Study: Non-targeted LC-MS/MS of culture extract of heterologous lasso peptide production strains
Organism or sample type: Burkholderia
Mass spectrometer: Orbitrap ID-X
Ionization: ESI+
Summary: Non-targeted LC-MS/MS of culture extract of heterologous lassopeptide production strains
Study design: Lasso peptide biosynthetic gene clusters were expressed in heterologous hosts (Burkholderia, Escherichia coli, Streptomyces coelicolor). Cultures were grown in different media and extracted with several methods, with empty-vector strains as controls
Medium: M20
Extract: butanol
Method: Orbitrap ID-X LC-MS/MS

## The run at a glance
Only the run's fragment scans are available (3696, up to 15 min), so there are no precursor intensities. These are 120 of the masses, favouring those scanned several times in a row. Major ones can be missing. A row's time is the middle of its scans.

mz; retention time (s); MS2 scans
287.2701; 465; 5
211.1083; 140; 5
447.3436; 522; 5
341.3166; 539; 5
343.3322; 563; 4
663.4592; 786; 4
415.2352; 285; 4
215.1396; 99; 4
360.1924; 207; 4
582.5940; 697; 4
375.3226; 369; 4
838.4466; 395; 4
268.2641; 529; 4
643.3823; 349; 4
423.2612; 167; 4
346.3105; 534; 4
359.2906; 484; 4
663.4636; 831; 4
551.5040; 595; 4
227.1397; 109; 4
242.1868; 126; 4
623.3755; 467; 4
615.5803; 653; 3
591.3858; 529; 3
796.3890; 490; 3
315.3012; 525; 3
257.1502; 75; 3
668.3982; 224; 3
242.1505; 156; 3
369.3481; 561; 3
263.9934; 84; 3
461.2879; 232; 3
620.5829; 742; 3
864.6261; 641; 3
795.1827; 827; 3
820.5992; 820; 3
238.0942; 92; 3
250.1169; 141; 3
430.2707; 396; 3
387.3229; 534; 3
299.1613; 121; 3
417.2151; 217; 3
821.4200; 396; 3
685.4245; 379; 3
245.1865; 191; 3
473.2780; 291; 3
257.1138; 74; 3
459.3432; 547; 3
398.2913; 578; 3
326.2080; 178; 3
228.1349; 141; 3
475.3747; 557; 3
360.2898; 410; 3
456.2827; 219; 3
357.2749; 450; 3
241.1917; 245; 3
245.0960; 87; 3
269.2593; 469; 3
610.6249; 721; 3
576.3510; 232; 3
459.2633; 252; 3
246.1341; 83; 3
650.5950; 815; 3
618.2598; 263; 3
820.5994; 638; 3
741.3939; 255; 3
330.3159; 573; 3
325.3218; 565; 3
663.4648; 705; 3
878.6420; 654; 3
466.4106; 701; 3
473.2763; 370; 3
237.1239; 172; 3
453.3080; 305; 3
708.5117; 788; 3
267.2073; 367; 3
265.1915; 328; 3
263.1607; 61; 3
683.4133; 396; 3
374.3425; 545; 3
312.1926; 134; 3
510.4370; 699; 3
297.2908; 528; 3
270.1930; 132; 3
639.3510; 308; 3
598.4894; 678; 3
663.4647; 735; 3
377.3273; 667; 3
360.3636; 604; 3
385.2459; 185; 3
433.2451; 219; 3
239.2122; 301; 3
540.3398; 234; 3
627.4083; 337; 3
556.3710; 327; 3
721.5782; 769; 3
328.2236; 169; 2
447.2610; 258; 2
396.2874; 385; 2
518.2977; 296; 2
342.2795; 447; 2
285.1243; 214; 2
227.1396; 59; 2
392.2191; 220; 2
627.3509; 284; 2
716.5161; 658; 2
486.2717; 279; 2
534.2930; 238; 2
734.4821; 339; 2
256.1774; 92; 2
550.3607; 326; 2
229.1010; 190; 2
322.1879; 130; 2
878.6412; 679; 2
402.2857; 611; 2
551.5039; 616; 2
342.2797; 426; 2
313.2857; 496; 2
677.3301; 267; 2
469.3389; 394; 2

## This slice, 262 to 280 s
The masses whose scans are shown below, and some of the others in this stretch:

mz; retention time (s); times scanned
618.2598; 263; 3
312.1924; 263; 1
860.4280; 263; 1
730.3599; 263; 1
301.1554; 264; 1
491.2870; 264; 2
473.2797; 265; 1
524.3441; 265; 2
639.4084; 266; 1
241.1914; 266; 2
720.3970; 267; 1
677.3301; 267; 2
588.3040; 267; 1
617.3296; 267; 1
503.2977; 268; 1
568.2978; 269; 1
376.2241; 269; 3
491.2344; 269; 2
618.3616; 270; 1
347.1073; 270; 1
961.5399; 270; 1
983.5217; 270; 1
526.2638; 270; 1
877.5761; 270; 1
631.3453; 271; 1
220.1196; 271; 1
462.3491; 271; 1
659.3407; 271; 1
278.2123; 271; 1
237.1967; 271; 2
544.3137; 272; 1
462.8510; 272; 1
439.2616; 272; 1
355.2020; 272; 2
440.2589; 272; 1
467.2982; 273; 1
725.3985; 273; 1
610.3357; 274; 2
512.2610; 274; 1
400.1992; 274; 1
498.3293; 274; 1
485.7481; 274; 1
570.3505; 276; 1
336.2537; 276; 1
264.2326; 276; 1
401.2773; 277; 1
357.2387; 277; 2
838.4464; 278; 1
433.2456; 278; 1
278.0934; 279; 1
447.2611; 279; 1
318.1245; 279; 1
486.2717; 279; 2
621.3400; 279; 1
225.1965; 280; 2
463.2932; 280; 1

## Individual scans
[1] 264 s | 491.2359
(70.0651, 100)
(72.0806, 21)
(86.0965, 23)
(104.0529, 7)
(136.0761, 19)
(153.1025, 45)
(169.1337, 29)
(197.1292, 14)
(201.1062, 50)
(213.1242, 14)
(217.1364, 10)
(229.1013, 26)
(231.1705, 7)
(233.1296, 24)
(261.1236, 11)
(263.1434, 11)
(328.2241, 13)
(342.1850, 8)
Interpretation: Ion formula probably C21H39N4O5S2+.
Structure candidates for C21H38N4O5S2 [M+H]+, most likely first:
  5% CCC(C)C(NC(=O)C(CCSC)NC(=O)C1CCCN1)C(=O)NC(CCSC)C(=O)O (in silico)
  3% CCC(C)C(NC(=O)C(CCSC)NC(=O)C(CCSC)NC(=O)C1CCCN1)C(=O)O (in silico)
  3% CSCCC(NC(=O)C(CC(C)C)NC(=O)C(CCSC)NC(=O)C1CCCN1)C(=O)O (in silico)
  89% something else
Peak assignments:
  m/z 342.1850 C16H28N3O3S+
  m/z 328.2241 C16H30N3O4+
  m/z 261.1236 C14H17N2O3+
  m/z 233.1296 C13H17N2O2+
  m/z 231.1705 C11H23N2O3+
  m/z 217.1364 C10H21N2OS+
  m/z 213.1242 C10H17N2O3+
  m/z 201.1062 C9H17N2OS+
  m/z 197.1292 C10H17N2O2+
  m/z 169.1337 C9H17N2O+
  m/z 153.1025 C8H13N2O+
  m/z 136.0761 C8H10NO+
  m/z 104.0529 C4H10NS+
  m/z 86.0965 C5H12N+
  m/z 72.0806 C4H10N+
  m/z 70.0651 C4H8N+

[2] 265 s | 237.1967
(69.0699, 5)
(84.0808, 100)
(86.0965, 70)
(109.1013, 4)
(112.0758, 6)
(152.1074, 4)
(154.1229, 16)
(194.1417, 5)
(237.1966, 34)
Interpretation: Ion formula probably C14H25N2O+.
Peak assignments:
  m/z 237.1966 precursor
  m/z 154.1229 C9H16NO+ (loss of C5H9N)
  m/z 152.1074 C9H14NO+ (loss of C5H11N)
  m/z 112.0758 C6H10NO+
  m/z 86.0965 C5H12N+
  m/z 84.0808 C5H10N+
  m/z 69.0699 C5H9+

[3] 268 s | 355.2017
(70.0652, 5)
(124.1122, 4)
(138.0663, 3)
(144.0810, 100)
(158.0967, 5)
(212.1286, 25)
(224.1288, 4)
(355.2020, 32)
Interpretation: Level 2: Yohimbine | C21H26N2O3 | [M+H]+ | COC(=O)C1C(O)CCC2CN3CCc4c([nH]c5ccccc45)C3CC21. Belongs to Alkaloids and derivatives / Yohimbine alkaloids.
Peak assignments:
  m/z 355.2020 precursor
  m/z 224.1288 C12H18NO3+
  m/z 212.1286 C11H18NO3+
  m/z 158.0967 C11H12N+
  m/z 144.0810 C10H10N+

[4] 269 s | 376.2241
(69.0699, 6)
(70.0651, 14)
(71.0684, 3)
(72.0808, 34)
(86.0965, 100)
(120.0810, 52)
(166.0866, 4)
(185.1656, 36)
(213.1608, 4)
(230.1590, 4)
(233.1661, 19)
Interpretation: Ion formula probably C20H30N3O4+.
Peak assignments:
  m/z 185.1656 C10H21N2O+
  m/z 120.0810 C8H10N+
  m/z 86.0965 C5H12N+
  m/z 72.0808 C4H10N+
  m/z 70.0651 C4H8N+
  m/z 69.0699 C5H9+

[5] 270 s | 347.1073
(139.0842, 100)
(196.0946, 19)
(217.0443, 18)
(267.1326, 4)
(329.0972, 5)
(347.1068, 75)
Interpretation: Formula candidates: C11H20N2NaO9+ 0.52. If right, neutral C11H20N2O9, [M+Na]+. Assuming C11H20N2NaO9+: fragments: 329.0972 C11H18N2NaO8+, 196.0946 C8H15NNaO3+, 139.0842 C5H12N2NaO+.

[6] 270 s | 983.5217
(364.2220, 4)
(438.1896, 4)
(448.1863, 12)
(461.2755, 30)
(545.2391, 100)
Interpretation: Ion formula probably C47H71N10O13+. This ion alone may not settle the call.

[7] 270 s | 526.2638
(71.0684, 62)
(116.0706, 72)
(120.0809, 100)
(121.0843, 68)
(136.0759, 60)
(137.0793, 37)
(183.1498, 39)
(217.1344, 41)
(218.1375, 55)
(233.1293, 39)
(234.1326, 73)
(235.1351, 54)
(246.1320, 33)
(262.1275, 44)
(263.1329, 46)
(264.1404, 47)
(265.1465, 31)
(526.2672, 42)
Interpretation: Ion formula probably C25H37N5NaO6+. This ion alone may not settle the call.
Peak assignments:
  m/z 526.2672 precursor
  m/z 265.1465 C18H19NO+•
  m/z 263.1329 C7H20N4NaO5+
  m/z 235.1351 C17H17N+•
  m/z 218.1375 C9H17N5Na+
  m/z 217.1344 C13H17N2O+
  m/z 183.1498 C10H19N2O+
  m/z 137.0793 C4H10N4Na+
  m/z 136.0759 C8H10NO+
  m/z 120.0809 C8H10N+
  m/z 116.0706 C5H10NO2+

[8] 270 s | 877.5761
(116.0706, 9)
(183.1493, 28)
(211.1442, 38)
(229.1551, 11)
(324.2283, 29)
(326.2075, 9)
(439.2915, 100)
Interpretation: The ion is C44H77N8O10+. Likely class: Polypeptides.
Peak assignments:
  m/z 324.2283 C17H30N3O3+
  m/z 229.1551 C11H21N2O3+
  m/z 211.1442 C11H19N2O2+
  m/z 183.1493 C10H19N2O+
  m/z 116.0706 C5H10NO2+

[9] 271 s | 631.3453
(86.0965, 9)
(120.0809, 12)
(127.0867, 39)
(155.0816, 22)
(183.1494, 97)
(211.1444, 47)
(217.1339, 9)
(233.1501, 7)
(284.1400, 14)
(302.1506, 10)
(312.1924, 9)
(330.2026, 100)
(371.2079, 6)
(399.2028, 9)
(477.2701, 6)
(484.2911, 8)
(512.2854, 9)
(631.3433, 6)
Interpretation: Likely formula C31H46N6O8 ([M+H]+, ion C31H47N6O8+). Likely class: Polypeptides.
Peak assignments:
  m/z 631.3433 precursor
  m/z 512.2854 C27H38N5O5+
  m/z 477.2701 C24H37N4O6+
  m/z 330.2026 C15H28N3O5+
  m/z 312.1924 C15H26N3O4+
  m/z 302.1506 C16H20N3O3+
  m/z 284.1400 C16H18N3O2+
  m/z 217.1339 C13H17N2O+
  m/z 211.1444 C11H19N2O2+
  m/z 183.1494 C10H19N2O+
  m/z 155.0816 C7H11N2O2+
  m/z 127.0867 C6H11N2O+
  m/z 120.0809 C8H10N+
  m/z 86.0965 C5H12N+

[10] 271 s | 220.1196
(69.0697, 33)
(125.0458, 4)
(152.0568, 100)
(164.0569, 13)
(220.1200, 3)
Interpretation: The ion is C10H14N5O+.
Peak assignments:
  m/z 220.1200 precursor
  m/z 164.0569 C6H6N5O+ (loss of C4H8)
  m/z 152.0568 C5H6N5O+ (loss of C5H8)
  m/z 125.0458 C4H5N4O+ (loss of C6H9N)
  m/z 69.0697 C5H9+

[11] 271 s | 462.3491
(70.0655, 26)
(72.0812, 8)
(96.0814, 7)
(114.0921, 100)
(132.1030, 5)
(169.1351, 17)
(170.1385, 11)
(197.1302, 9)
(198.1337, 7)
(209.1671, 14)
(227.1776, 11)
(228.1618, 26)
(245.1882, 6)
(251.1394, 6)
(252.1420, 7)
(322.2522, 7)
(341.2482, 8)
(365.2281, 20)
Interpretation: By mass alone: 114.0921 C6H12NO+, 96.0814 C6H10N+, 72.0812 C4H10N+, 70.0655 C4H8N+.

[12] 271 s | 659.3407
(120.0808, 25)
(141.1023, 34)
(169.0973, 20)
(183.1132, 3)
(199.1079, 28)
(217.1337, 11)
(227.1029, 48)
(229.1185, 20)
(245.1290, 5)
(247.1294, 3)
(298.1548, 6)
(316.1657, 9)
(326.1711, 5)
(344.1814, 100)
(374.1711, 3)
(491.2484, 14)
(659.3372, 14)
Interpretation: Likely formula C32H46N6O9 ([M+H]+, ion C32H47N6O9+). Likely class: Carboxylic acids and derivatives.
Structure candidates for C32H46N6O9 [M+H]+, most likely first:
  23% CC(N)C(=O)N1CCCC1C(=O)NC(Cc1ccccc1)C(=O)N1CCCC1C(=O)NC(CCC(=O)O)C(=O)NC(C(=O)O)C(C)C (in silico)
  77% something else
Peak assignments:
  m/z 659.3372 precursor
  m/z 344.1814 C15H26N3O6+
  m/z 326.1711 C15H24N3O5+
  m/z 316.1657 C17H22N3O3+
  m/z 298.1548 C17H20N3O2+
  m/z 245.1290 C14H17N2O2+
  m/z 229.1185 C10H17N2O4+
  m/z 227.1029 C10H15N2O4+
  m/z 217.1337 C13H17N2O+
  m/z 199.1079 C9H15N2O3+
  m/z 169.0973 C8H13N2O2+
  m/z 141.1023 C7H13N2O+
  m/z 120.0808 C8H10N+

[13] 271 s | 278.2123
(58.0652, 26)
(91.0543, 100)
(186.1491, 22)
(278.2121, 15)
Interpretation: Likely formula C17H28NO2 ([M]+, ion C17H28NO2+). Likely class: Benzene and substituted derivatives.
Structure candidates for C17H28NO2 [M]+, most likely first:
  24% C[N+](C)(CCCCCCCC(=O)O)Cc1ccccc1 (in silico)
  76% something else
Peak assignments:
  m/z 278.2121 precursor
  m/z 186.1491 C10H20NO2+ (loss of C7H8)
  m/z 91.0543 C7H7+
  m/z 58.0652 C3H8N+

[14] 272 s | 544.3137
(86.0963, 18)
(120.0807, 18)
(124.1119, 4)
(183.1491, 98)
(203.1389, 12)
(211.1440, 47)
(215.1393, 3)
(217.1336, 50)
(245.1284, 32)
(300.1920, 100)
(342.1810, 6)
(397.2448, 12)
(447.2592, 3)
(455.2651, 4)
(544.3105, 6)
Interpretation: Likely formula C28H41N5O6 ([M+H]+, ion C28H42N5O6+). Likely class: Polypeptides.
Peak assignments:
  m/z 544.3105 precursor
  m/z 397.2448 C19H33N4O5+
  m/z 342.1810 C19H24N3O3+
  m/z 300.1920 C14H26N3O4+
  m/z 245.1284 C14H17N2O2+
  m/z 217.1336 C13H17N2O+
  m/z 211.1440 C11H19N2O2+
  m/z 203.1389 C9H19N2O3+
  m/z 183.1491 C10H19N2O+
  m/z 120.0807 C8H10N+
  m/z 86.0963 C5H12N+

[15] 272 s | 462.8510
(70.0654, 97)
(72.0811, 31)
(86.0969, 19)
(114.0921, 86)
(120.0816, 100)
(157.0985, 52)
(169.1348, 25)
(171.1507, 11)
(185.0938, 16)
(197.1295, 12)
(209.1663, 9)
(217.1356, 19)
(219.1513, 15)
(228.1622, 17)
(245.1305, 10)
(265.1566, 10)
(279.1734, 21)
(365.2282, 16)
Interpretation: By mass alone: 120.0816 C8H10N+, 114.0921 C6H12NO+, 86.0969 C5H12N+, 72.0811 C4H10N+, 70.0654 C4H8N+.

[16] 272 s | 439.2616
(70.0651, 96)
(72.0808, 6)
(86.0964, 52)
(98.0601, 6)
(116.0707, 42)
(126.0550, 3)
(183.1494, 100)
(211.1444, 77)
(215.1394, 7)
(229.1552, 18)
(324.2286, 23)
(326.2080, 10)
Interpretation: By mass alone: 116.0707 C5H10NO2+, 98.0601 C5H8NO+, 86.0964 C5H12N+, 72.0808 C4H10N+, 70.0651 C4H8N+. Formula candidates: C26H35N2O4+ 0.22.

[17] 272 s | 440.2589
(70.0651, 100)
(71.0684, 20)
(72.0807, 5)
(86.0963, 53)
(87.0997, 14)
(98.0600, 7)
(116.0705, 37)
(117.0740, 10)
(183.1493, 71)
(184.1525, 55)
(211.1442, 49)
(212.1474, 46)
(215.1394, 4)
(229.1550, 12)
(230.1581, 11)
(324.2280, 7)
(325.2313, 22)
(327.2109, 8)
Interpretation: Likely formula C21H34N4O6 ([M+H]+, ion C21H35N4O6+). What was isolated is the M+1 isotope of that ion.

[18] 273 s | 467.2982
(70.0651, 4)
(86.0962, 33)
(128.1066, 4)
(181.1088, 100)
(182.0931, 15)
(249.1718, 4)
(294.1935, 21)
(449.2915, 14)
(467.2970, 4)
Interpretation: Ion formula probably C22H39N6O5+.
Peak assignments:
  m/z 467.2970 precursor
  m/z 294.1935 C14H24N5O2+
  m/z 249.1718 C13H21N4O+
  m/z 182.0931 C8H12N3O2+
  m/z 181.1088 C8H13N4O+
  m/z 86.0962 C5H12N+

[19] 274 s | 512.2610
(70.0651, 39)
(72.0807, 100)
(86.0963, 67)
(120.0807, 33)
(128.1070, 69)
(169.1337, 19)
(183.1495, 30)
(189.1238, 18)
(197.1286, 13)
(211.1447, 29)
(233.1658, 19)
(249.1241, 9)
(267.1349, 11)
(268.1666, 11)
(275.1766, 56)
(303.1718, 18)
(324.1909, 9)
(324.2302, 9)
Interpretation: By mass alone: 169.1337 C9H17N2O+, 128.1070 C7H14NO+, 120.0807 C8H10N+, 86.0963 C5H12N+, 72.0807 C4H10N+, 70.0651 C4H8N+. Formula candidates: C24H38N3O9+ 0.31.

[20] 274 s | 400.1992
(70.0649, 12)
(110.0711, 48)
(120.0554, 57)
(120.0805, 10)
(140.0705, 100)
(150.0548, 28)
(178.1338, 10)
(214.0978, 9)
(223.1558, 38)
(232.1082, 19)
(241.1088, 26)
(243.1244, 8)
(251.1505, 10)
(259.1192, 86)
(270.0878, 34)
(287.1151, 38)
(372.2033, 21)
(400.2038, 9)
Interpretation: Ion formula probably C20H26N5O4+.
Structure candidates for C20H25N5O4 [M+H]+, most likely first:
  15% NC(Cc1cnc[nH]1)C(=O)N1CCCC1C(=O)NC(Cc1ccccc1)C(=O)O
  85% something else
Peak assignments:
  m/z 372.2033 C19H26N5O3+ (loss of CO)
  m/z 270.0878 C14H12N3O3+
  m/z 259.1192 C13H15N4O2+
  m/z 251.1505 C12H19N4O2+
  m/z 243.1244 C13H15N4O+
  m/z 241.1088 C13H13N4O+
  m/z 232.1082 C12H14N3O2+
  m/z 223.1558 C11H19N4O+
  m/z 214.0978 C12H12N3O+
  m/z 178.1338 C10H16N3+
  m/z 150.0548 C8H8NO2+
  m/z 140.0705 C7H10NO2+
  m/z 120.0805 C8H10N+
  m/z 120.0554 C6H6N3+
  m/z 110.0711 C5H8N3+
  m/z 70.0649 C4H8N+

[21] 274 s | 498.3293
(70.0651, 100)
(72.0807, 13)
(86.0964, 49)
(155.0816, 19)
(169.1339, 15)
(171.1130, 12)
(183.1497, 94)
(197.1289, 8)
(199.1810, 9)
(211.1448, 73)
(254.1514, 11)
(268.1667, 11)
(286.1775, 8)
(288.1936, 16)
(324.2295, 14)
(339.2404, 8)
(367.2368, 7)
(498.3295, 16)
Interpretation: Likely formula C24H43N5O6 ([M+H]+, ion C24H44N5O6+). Likely class: Polypeptides.
Peak assignments:
  m/z 498.3295 precursor
  m/z 254.1514 C14H22O4+•
  m/z 211.1448 C11H19N2O2+
  m/z 199.1810 C11H23N2O+
  m/z 197.1289 C10H17N2O2+
  m/z 183.1497 C10H19N2O+
  m/z 171.1130 C8H15N2O2+
  m/z 169.1339 C9H17N2O+
  m/z 155.0816 C7H11N2O2+
  m/z 86.0964 C5H12N+
  m/z 72.0807 C4H10N+
  m/z 70.0651 C4H8N+

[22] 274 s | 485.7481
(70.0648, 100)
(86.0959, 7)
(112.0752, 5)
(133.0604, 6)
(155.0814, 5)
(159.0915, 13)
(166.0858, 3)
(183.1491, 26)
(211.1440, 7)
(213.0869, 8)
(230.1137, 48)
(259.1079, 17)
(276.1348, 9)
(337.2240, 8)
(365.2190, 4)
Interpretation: By mass alone: 159.0915 C10H11N2+, 86.0959 C5H12N+, 70.0648 C4H8N+.

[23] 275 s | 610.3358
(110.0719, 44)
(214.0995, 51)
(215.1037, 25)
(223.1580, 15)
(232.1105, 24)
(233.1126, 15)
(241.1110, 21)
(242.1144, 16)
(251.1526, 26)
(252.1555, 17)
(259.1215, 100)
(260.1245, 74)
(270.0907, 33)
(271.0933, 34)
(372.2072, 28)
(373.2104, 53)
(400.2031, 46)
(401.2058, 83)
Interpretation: Likely formula C31H43N7O6 ([M+H]+, ion C31H44N7O6+). This scan alone may not settle the call.
Peak assignments:
  m/z 400.2031 C25H26N3O2+
  m/z 373.2104 C19H27N5O3+•
  m/z 372.2072 C24H26N3O+
  m/z 270.0907 C19H12NO+
  m/z 259.1215 C15H17NO3+•
  m/z 252.1555 C9H22N3O5+
  m/z 251.1526 C14H21NO3+•
  m/z 233.1126 C9H17N2O5+
  m/z 232.1105 C14H16O3+•
  m/z 214.0995 C14H14O2+•
  m/z 110.0719 C5H8N3+

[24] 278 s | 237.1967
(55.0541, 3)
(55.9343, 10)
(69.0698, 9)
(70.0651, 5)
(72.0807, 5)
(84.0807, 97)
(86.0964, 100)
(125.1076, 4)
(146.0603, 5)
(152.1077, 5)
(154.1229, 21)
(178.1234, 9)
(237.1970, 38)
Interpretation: Ion formula probably C14H25N2O+. This scan alone may not settle the call.
Peak assignments:
  m/z 237.1970 precursor
  m/z 178.1234 C11H16NO+ (loss of C3H9N)
  m/z 154.1229 C9H16NO+ (loss of C5H9N)
  m/z 152.1077 C9H14NO+ (loss of C5H11N)
  m/z 86.0964 C5H12N+
  m/z 84.0807 C5H10N+
  m/z 72.0807 C4H10N+
  m/z 70.0651 C4H8N+
  m/z 69.0698 C5H9+

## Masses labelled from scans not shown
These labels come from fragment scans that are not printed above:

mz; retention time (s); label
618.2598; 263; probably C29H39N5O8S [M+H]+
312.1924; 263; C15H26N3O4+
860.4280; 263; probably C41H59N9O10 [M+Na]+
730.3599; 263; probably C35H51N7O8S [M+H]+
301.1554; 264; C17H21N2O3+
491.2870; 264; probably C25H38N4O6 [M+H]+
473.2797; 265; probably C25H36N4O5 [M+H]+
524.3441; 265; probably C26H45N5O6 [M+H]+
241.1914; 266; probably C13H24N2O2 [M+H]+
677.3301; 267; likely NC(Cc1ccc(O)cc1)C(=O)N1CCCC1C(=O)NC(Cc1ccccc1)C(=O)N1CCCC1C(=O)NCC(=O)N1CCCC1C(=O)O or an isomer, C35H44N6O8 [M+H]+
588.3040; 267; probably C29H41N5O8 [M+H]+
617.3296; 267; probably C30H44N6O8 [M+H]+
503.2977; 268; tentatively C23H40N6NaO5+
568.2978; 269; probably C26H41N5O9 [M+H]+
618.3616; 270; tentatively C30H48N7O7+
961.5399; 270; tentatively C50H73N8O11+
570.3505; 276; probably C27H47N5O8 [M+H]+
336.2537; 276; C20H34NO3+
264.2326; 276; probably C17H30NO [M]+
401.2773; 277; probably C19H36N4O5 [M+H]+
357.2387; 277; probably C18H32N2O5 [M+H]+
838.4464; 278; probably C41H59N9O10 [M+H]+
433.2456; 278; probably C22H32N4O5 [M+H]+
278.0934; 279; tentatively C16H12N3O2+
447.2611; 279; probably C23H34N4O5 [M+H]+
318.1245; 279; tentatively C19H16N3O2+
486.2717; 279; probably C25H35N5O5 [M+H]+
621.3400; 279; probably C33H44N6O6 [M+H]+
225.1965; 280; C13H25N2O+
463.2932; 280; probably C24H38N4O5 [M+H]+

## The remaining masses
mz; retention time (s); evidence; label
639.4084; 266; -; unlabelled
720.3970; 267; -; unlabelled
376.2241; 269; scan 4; tentatively C20H30N3O4+
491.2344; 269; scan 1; tentatively C21H39N4O5S2+
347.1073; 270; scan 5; unlabelled
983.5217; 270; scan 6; tentatively C47H71N10O13+
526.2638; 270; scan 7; tentatively C25H37N5NaO6+
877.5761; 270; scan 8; C44H77N8O10+
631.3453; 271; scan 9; probably C31H46N6O8 [M+H]+
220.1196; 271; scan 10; C10H14N5O+
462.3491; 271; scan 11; unlabelled
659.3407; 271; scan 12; probably C32H46N6O9 [M+H]+
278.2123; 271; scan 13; probably C17H28NO2 [M]+
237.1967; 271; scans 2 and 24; tentatively C14H25N2O+
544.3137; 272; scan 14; probably C28H41N5O6 [M+H]+
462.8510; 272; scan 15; unlabelled
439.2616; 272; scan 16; unlabelled
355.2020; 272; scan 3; putatively Yohimbine, C21H26N2O3 [M+H]+
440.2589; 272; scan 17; perhaps an isotope peak of C21H35N4O6+
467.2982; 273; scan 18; tentatively C22H39N6O5+
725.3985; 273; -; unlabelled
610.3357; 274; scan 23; probably C31H43N7O6 [M+H]+
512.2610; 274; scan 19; unlabelled
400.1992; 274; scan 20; tentatively C20H26N5O4+
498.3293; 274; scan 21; probably C24H43N5O6 [M+H]+
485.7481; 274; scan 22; unlabelled